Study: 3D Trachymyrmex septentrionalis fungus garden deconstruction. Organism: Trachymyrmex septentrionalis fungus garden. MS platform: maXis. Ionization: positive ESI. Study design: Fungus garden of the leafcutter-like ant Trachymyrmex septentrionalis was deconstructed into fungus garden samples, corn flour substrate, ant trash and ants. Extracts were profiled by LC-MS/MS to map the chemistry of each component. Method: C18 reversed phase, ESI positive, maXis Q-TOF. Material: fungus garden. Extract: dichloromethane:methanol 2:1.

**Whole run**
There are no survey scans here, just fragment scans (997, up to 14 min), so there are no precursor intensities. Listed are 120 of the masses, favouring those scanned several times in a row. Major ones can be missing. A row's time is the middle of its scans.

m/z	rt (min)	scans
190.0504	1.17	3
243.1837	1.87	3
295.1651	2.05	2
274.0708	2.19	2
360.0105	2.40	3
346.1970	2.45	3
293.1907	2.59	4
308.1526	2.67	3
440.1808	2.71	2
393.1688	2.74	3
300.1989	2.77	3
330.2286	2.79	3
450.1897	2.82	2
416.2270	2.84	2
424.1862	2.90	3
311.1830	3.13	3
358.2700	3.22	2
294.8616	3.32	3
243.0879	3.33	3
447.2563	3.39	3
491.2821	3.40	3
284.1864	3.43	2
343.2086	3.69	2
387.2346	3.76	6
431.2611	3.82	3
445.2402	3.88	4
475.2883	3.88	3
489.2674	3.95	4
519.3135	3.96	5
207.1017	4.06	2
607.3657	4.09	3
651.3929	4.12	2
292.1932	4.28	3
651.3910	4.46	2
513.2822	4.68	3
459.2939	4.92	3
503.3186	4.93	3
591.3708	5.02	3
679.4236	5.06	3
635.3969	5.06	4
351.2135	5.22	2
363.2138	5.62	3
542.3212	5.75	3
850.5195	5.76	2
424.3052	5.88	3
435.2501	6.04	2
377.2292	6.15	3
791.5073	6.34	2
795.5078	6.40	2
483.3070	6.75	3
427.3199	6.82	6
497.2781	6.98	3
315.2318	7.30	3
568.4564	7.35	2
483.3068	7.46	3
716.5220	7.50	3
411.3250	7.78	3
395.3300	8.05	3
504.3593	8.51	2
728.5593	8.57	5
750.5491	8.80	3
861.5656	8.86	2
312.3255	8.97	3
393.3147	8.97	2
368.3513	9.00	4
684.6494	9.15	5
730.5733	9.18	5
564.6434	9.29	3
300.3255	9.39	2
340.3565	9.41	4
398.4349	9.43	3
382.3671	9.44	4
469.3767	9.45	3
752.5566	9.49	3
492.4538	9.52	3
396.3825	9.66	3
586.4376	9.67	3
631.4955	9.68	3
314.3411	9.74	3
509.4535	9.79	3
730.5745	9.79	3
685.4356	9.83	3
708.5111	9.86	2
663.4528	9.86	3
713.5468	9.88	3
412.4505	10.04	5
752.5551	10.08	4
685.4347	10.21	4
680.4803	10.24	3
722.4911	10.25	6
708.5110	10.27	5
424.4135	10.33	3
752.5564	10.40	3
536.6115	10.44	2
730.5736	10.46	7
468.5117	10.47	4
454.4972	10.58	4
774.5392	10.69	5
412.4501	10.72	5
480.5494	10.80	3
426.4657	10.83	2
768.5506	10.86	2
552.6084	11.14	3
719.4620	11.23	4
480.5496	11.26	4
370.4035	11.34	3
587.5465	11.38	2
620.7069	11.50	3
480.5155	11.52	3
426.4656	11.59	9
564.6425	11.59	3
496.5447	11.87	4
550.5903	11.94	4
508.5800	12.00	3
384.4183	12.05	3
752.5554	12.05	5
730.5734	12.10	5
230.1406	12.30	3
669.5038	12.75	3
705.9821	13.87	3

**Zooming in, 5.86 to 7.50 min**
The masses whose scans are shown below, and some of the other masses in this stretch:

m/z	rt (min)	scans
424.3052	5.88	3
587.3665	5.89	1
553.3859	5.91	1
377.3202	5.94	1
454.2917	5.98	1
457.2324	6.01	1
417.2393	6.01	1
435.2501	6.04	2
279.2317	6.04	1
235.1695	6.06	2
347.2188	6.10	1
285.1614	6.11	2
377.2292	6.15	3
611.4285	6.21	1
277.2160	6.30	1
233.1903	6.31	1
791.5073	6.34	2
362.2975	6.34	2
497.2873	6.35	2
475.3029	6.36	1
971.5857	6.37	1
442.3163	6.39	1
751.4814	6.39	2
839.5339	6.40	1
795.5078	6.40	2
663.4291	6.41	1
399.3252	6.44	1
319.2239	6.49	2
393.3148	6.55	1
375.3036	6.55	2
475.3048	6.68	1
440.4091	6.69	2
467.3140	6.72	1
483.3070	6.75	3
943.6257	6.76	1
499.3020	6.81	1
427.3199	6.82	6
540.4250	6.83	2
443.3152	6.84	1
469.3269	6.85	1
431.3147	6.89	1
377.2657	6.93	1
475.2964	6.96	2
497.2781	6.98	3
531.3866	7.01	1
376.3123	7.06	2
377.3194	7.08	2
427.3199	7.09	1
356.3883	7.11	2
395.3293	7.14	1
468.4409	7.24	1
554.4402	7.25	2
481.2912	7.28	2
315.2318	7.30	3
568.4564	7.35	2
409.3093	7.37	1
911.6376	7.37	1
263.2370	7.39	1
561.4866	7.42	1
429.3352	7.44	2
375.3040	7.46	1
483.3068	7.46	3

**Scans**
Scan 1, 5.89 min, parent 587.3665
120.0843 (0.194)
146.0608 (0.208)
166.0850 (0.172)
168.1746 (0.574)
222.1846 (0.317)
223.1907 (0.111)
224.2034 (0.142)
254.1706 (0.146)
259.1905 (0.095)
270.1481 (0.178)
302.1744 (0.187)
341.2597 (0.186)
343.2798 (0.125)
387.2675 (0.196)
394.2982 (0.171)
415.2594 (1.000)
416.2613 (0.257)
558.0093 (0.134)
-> By mass alone: 168.1746 C11H22N+.

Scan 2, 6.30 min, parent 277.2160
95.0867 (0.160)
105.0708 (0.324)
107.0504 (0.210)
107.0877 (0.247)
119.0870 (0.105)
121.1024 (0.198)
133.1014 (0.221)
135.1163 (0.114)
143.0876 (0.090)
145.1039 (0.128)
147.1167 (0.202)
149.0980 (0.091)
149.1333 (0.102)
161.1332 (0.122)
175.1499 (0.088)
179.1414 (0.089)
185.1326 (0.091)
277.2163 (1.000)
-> Composition C18H29O2+; not identified further. Estimated probability 1.00.
Peak formulas, by exact mass:
  277.2163 C18H29O2+ (precursor)
  175.1499 C13H19+
  161.1332 C12H17+
  149.1333 C11H17+
  147.1167 C11H15+
  135.1163 C10H15+
  133.1014 C10H13+
  121.1024 C9H13+
  119.0870 C9H11+
  107.0504 C7H7O+
  105.0708 C8H9+
  95.0867 C7H11+

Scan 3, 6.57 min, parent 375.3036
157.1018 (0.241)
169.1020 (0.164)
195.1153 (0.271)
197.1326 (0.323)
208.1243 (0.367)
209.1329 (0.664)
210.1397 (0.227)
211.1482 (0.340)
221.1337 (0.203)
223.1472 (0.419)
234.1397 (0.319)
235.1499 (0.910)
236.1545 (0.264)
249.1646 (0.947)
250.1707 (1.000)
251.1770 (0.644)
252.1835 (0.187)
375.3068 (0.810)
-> Best ion formula, uncertain: C28H39+. This ion alone may not settle the call. Estimated probability 0.83.
Peak formulas, by exact mass:
  375.3068 C28H39+ (precursor)
  249.1646 C19H21+
  235.1499 C18H19+
  234.1397 C18H18+•
  221.1337 C17H17+
  211.1482 C16H19+
  210.1397 C16H18+•
  209.1329 C16H17+
  208.1243 C16H16+•
  197.1326 C15H17+
  169.1020 C13H13+
  157.1018 C12H13+

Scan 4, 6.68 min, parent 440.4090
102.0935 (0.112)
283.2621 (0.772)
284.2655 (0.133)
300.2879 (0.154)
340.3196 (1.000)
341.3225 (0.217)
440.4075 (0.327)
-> Composition C27H54NO3+; not identified further. A better scan would help confirm this.

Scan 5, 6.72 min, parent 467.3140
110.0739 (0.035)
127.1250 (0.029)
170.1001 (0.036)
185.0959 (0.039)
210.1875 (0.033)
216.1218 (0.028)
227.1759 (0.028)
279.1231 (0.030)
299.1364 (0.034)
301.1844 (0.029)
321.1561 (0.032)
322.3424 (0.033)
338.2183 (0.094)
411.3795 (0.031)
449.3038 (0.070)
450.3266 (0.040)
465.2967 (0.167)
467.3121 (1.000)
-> Best ion formula, uncertain: C28H44NaO4+. This ion alone may not settle the call.

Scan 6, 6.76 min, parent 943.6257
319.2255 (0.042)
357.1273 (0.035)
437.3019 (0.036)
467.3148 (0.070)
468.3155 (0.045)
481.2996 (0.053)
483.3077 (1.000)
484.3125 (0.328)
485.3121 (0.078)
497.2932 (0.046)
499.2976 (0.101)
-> Best ion formula, uncertain: C56H88NaO10+. Estimated probability 0.84.
Peak formulas, by exact mass:
  497.2932 C30H41O6+
  319.2255 C18H32NaO3+

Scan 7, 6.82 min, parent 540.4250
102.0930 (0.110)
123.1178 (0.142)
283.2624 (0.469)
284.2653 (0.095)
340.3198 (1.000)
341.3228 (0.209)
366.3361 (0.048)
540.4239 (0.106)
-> Best ion formula, uncertain: C31H58NO6+. A better scan would help confirm this.

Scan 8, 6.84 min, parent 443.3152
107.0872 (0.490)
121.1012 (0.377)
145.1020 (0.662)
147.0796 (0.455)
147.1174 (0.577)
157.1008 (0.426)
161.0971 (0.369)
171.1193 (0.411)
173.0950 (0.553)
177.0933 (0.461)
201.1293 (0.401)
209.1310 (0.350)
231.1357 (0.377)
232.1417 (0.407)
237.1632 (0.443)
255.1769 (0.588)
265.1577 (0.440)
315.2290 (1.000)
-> Best ion formula, uncertain: C28H43O4+. A better scan would help confirm this.

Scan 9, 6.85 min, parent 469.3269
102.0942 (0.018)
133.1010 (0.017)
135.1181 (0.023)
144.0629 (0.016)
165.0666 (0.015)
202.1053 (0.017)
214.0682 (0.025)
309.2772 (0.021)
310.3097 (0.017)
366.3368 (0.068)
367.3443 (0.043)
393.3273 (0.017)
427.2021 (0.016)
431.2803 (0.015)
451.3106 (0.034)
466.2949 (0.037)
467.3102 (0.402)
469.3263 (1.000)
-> By mass alone: 135.1181 C10H15+. Tentative formulas, best first: C25H45N2O6+, score 0.11.

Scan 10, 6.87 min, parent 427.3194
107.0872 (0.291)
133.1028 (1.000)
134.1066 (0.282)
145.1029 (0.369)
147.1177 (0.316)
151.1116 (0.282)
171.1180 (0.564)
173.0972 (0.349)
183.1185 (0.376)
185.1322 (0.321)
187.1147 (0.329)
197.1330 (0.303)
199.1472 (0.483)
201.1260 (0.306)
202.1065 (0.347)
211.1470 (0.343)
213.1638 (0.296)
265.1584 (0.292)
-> Best ion formula, uncertain: C28H43O3+. A better scan would help confirm this.

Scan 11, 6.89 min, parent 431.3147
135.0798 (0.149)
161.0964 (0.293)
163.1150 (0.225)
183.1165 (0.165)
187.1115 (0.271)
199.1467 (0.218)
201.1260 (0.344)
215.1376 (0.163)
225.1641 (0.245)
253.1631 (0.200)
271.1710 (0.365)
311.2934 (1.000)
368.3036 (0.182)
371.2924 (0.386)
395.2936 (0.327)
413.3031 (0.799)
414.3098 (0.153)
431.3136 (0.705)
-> Mass differences fit 2 H2O to 395.2936.

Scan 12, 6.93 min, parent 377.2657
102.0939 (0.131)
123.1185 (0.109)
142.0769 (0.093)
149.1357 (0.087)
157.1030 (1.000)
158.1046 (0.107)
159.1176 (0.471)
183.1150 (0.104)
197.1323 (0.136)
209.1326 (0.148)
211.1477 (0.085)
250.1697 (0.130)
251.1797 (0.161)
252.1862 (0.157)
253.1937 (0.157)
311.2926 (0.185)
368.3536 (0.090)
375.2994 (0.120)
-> Composition C21H38NaO4+; not identified further. This ion alone may not settle the call. Much of the strong signal is not assigned to this ion.

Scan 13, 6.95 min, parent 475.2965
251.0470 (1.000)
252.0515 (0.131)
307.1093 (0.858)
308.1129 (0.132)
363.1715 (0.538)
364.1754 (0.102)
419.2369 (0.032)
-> Ion C28H44O4P+, likely [M+H]+ of C28H43O4P; structure open. Estimated probability 0.90.
Peak formulas, by exact mass:
  363.1715 C20H28O4P+
  307.1093 C16H20O4P+
  251.0470 C12H12O4P+

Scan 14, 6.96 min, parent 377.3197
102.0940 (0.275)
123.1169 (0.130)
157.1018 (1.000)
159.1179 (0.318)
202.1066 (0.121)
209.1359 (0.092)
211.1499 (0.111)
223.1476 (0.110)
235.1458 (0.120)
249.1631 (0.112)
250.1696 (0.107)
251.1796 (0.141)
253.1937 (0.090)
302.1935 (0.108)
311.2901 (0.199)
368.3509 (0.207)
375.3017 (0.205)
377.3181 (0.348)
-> Best ion formula, uncertain: C28H41+. A better scan would help confirm this. Estimated probability 0.73.
Peak formulas, by exact mass:
  377.3181 C28H41+ (precursor)
  251.1796 C19H23+
  249.1631 C19H21+
  223.1476 C17H19+
  211.1499 C16H19+
  159.1179 C12H15+
  157.1018 C12H13+
  123.1169 C9H15+

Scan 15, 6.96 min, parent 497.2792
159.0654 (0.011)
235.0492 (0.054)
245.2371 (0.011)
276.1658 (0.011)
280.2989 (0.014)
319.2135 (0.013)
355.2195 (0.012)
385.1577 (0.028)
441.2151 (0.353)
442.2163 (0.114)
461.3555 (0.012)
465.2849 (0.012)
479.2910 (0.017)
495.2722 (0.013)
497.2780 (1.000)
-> Appears at about the same time as scan 13, and the two masses fit one molecule, C28H43O4P, as [M+H]+ there and [M+Na]+ here. From this scan alone: Best ion formula, uncertain: C24H41N4O5S+. A better scan would help confirm this.

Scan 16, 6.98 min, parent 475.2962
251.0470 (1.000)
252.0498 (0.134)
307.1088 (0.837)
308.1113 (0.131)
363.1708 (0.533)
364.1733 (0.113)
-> Ion C28H44O4P+, likely [M+H]+ of C28H43O4P; structure open. Estimated probability 0.90.
Peak formulas, by exact mass:
  363.1708 C20H28O4P+
  307.1088 C16H20O4P+
  251.0470 C12H12O4P+

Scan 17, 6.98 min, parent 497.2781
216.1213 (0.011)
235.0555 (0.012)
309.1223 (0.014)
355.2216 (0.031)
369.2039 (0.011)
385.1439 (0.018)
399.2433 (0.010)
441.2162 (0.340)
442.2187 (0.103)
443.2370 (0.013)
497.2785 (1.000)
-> Elutes with scan 13, and together they fit one molecule, C28H43O4P, as [M+H]+ there and [M+Na]+ here. From this scan alone: Tentatively Cc1c(C)c(S(=O)(=O)NC(N)=NCCCC(N)C(=O)OC(C)(C)C)c(C)c2c1OC(C)(C)CC2 (C24H40N4O5S, [M+H]+). A better scan would help confirm this. Estimated probability 0.53.
Ranked candidates for C24H40N4O5S [M+H]+:
  Cc1c(C)c(S(=O)(=O)NC(N)=NCCCC(N)C(=O)OC(C)(C)C)c(C)c2c1OC(C)(C)CC2, p=53%
  other, p=47%
Peak formulas, by exact mass:
  497.2785 C24H41N4O5S+ (precursor)
  441.2162 C20H33N4O5S+ (C4H8 lost)

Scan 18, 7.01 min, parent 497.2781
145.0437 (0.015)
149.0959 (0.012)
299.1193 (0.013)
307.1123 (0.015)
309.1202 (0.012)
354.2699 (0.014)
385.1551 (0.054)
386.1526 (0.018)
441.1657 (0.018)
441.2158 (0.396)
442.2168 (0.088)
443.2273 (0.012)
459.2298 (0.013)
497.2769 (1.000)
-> Comes out with scan 13, and together they fit one molecule, C28H43O4P, as [M+H]+ there and [M+Na]+ here. Going by this scan only: Mass differences fit C4H8 to 441.2158. Tentative formulas, best first: C24H41N4O5S+, score 0.09.

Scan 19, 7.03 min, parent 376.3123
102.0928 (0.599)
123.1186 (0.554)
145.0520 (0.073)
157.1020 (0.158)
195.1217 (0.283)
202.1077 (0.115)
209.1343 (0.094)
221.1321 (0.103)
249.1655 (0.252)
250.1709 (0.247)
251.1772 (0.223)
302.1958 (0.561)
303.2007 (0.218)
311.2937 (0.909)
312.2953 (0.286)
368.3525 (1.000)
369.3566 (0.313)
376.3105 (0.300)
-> By mass alone: 157.1020 C12H13+, 102.0928 C5H12NO+.

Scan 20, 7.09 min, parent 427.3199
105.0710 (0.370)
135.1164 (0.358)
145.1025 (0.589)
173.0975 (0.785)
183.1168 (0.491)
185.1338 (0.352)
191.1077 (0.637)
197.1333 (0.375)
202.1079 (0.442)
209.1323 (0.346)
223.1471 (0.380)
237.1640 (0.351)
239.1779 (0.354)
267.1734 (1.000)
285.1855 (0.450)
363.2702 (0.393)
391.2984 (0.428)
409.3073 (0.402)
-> Composition C28H43O3+; not identified further. Estimated probability 0.99.
Peak formulas, by exact mass:
  391.2984 C28H39O+ (2 H2O lost)
  363.2702 C26H35O+
  285.1855 C19H25O2+
  237.1640 C18H21+
  209.1323 C16H17+
  197.1333 C15H17+
  191.1077 C12H15O2+
  185.1338 C14H17+
  183.1168 C14H15+
  173.0975 C12H13O+
  145.1025 C11H13+
  135.1164 C10H15+
  105.0710 C8H9+

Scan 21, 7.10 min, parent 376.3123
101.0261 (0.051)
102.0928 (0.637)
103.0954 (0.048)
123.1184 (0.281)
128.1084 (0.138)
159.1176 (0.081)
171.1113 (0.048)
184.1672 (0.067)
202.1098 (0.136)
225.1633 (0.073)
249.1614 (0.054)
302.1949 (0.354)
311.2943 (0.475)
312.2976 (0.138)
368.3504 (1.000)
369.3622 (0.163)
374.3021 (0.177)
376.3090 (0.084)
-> By mass alone: 159.1176 C12H15+, 128.1084 C7H14NO+.

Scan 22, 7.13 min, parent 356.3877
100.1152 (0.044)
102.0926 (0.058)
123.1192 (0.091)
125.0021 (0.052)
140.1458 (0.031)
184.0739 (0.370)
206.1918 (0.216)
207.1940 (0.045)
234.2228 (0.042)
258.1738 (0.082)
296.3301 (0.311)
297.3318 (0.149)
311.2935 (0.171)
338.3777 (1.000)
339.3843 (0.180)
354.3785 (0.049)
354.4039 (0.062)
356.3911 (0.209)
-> Mass differences fit H2O to 338.3777. By mass alone: 102.0926 C5H12NO+.

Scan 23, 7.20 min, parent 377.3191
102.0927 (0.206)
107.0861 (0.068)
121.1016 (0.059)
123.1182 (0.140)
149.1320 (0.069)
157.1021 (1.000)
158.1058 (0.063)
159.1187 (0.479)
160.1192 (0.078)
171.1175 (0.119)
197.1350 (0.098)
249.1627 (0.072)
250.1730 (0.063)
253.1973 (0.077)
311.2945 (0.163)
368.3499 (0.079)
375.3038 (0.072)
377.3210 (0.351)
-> Best ion formula, uncertain: C28H41+. This ion alone may not settle the call. Estimated probability 0.86.
Peak formulas, by exact mass:
  377.3210 C28H41+ (precursor)
  253.1973 C19H25+
  171.1175 C13H15+
  157.1021 C12H13+
  149.1320 C11H17+
  123.1182 C9H15+
  121.1016 C9H13+
  107.0861 C8H11+

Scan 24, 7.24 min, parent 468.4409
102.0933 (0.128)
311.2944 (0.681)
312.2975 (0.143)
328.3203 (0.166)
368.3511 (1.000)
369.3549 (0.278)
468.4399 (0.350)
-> [M+H]+ of C29H57NO3; a weak lead is CCCCCCCCCCCCCCCCCC(=O)OCCN1C(C)(C)CC(O)CC1(C)C or something close to it. Estimated probability 0.63. Class: Fatty Acyls.
Peak formulas, by exact mass:
  468.4399 C29H58NO3+ (precursor)
  368.3511 C23H46NO2+
  328.3203 C20H42NO2+
  311.2944 C20H39O2+

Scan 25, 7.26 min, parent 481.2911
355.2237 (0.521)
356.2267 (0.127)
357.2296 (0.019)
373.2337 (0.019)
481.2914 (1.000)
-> Ion C28H42NaO5+, likely [M+Na]+ of C28H42O5; structure open. A better scan would help confirm this. Estimated probability 0.74.
Ranked candidates for C28H42O5 [M+Na]+:
  Chaxine B, CC(C)C(C)C=CC(C)C1CCC2C(=CC(=O)OC3(C)CCC(O)CC3=O)C(=O)CCC21C, p=29%
  other, p=71%
Peak formulas, by exact mass:
  481.2914 C28H42NaO5+ (precursor)
  355.2237 C21H32NaO3+

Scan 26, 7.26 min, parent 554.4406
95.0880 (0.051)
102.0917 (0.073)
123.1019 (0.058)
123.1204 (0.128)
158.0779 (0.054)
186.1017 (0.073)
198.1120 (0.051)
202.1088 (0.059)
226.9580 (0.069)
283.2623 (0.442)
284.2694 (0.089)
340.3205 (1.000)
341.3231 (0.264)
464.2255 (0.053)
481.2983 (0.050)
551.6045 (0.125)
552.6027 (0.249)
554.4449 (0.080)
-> Composition C32H60NO6+; not identified further. A better scan would help confirm this. Estimated probability 0.94.
Peak formulas, by exact mass:
  554.4449 C32H60NO6+ (precursor)
  340.3205 C21H42NO2+
  283.2623 C18H35O2+
  202.1088 C9H16NO4+
  198.1120 C10H16NO3+
  102.0917 C5H12NO+

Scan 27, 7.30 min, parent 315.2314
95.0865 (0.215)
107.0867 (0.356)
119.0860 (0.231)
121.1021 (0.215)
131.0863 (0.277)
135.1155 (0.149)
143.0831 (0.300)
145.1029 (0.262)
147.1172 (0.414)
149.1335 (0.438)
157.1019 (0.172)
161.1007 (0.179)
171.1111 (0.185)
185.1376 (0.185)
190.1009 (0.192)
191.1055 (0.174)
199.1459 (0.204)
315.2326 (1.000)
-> Composition C21H31O2+; not identified further. A better scan would help confirm this.

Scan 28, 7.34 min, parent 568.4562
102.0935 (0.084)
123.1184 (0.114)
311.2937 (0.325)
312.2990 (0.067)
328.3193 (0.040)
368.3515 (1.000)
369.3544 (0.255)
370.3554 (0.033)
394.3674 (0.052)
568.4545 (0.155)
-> Ion C33H62NO6+, likely [M+H]+ of C33H61NO6; structure open. A better scan would help confirm this. Estimated probability 0.79.
Ranked candidates for C33H61NO6 [M+H]+:
  CCCCCCCCCCCCCCCCCC(=O)OCCN1C(C)(C)CC(OC(=O)CCC(=O)O)CC1(C)C (in silico), p=15%
  other, p=85%
Peak formulas, by exact mass:
  568.4545 C33H62NO6+ (precursor)
  394.3674 C25H48NO2+
  368.3515 C23H46NO2+
  311.2937 C20H39O2+

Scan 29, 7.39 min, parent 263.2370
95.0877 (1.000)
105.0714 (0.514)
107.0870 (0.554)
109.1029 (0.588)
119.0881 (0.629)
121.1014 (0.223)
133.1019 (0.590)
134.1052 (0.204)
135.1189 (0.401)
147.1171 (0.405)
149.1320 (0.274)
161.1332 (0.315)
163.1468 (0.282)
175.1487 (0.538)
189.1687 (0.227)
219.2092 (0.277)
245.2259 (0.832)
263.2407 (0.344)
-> Composition C18H31O+; not identified further. Estimated probability 1.00.
Peak formulas, by exact mass:
  263.2407 C18H31O+ (precursor)
  245.2259 C18H29+ (H2O lost)
  175.1487 C13H19+ (C5H12O lost)
  161.1332 C12H17+
  149.1320 C11H17+
  147.1171 C11H15+
  133.1019 C10H13+
  121.1014 C9H13+
  107.0870 C8H11+
  105.0714 C8H9+

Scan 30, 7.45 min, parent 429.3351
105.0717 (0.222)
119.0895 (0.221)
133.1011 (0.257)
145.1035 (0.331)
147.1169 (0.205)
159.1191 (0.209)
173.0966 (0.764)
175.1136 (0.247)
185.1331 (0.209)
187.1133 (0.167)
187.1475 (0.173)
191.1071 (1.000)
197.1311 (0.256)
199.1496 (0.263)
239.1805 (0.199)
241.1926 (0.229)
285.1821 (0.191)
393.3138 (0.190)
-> Ion C28H45O3+, likely [M+H]+ of C28H44O3; structure open. Estimated probability 0.72.
Ranked candidates for C28H44O3 [M+H]+:
  Ergosterol peroxide, CC(C)C(C)C=CC(C)C1CCC2C1(C)CCC1C23C=CC2(CC(O)CCC12C)OO3, p=23%
  3beta,5alpha-dihydroxyergosta-7,22-dien-6-one, CC(C)C(C)C=CC(C)C1CCC2C3=CC(=O)C4(O)CC(O)CCC4(C)C3CCC21C, p=22%
  Ananstrep C, CC(C)C(C)C=CC(C)C1CCC2C3=C(CCC21C)C1(C)CCC(O)CC12OC2C3O, p=7%
  other, p=48%
Peak formulas, by exact mass:
  239.1805 C18H23+
  199.1496 C15H19+
  191.1071 C12H15O2+
  187.1475 C14H19+
  187.1133 C13H15O+
  185.1331 C14H17+
  175.1136 C12H15O+
  173.0966 C12H13O+
  147.1169 C11H15+
  133.1011 C10H13+

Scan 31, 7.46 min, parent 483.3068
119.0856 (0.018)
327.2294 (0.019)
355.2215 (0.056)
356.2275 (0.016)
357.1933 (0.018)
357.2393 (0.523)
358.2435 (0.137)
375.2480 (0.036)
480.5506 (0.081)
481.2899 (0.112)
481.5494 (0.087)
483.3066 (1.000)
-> Ion C28H44NaO5+, likely [M+Na]+ of C28H44O5; structure open. A better scan would help confirm this. Estimated probability 0.81.
Peak formulas, by exact mass:
  483.3066 C28H44NaO5+ (precursor)
  357.2393 C21H34NaO3+

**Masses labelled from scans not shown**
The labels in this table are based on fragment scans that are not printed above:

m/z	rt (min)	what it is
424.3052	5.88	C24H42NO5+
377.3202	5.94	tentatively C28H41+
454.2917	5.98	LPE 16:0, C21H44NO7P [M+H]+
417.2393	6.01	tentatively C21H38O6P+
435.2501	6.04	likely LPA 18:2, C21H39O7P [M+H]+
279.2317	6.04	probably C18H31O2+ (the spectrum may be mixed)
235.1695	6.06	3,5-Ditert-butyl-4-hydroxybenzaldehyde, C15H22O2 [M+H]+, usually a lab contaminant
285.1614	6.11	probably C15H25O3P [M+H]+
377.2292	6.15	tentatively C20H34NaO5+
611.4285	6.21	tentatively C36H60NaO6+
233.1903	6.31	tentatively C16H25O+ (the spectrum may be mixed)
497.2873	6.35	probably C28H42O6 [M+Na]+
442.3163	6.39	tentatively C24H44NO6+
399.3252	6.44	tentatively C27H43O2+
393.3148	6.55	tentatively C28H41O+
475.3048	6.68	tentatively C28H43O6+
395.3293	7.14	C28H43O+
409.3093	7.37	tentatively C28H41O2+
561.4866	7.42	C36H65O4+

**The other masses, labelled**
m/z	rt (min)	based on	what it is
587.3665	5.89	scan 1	no label
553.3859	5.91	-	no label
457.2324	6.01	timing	probably [M+Na]+ of the molecule that gives 435.2501 (likely LPA 18:2)
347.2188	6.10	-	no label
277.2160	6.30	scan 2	C18H29O2+
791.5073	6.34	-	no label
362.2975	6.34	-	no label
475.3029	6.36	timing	probably [M+H]+ of the molecule that gives 497.2873 (C28H42O6)
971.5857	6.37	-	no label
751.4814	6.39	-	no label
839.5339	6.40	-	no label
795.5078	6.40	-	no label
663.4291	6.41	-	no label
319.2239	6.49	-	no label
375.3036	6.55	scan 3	tentatively C28H39+
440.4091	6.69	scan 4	probably C27H54NO3+
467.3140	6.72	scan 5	tentatively C28H44NaO4+
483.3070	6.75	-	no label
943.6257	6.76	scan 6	tentatively C56H88NaO10+
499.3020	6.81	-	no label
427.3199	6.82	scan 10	tentatively C28H43O3+
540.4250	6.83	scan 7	tentatively C31H58NO6+
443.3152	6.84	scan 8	tentatively C28H43O4+
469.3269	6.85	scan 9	no label
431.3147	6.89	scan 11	no label
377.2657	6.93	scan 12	probably C21H38NaO4+ (the spectrum may be mixed)
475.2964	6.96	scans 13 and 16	probably C28H43O4P [M+H]+
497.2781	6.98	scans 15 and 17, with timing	tentatively Cc1c(C)c(S(=O)(=O)NC(N)=NCCCC(N)C(=O)OC(C)(C)C)c(C)c2c1OC(C)(C)CC2, C24H40N4O5S [M+H]+, though it may just be [M+Na]+ of the molecule that gives 475.2964 (C28H43O4P)
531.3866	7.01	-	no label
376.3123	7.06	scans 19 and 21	no label
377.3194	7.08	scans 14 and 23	tentatively C28H41+
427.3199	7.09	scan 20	C28H43O3+
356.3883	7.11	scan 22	no label
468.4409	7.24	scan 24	tentatively CCCCCCCCCCCCCCCCCC(=O)OCCN1C(C)(C)CC(O)CC1(C)C or an isomer, C29H57NO3 [M+H]+, usually a lab contaminant
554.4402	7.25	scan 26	probably C32H60NO6+
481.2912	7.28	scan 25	probably C28H42O5 [M+Na]+
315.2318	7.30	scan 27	probably C21H31O2+
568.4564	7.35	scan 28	probably C33H61NO6 [M+H]+
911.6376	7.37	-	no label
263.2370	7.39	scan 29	C18H31O+
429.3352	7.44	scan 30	probably C28H44O3 [M+H]+
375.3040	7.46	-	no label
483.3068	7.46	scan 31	probably C28H44O5 [M+Na]+

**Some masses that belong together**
- At 6.04 min, 2 masses probably come from one molecule, likely LPA 18:2 (C21H39O7P): 435.2501 [M+H]+ and 457.2324 [M+Na]+.
- At 6.35 min, 2 masses probably come from one molecule, C28H42O6: 497.2873 [M+Na]+ and 475.3029 [M+H]+.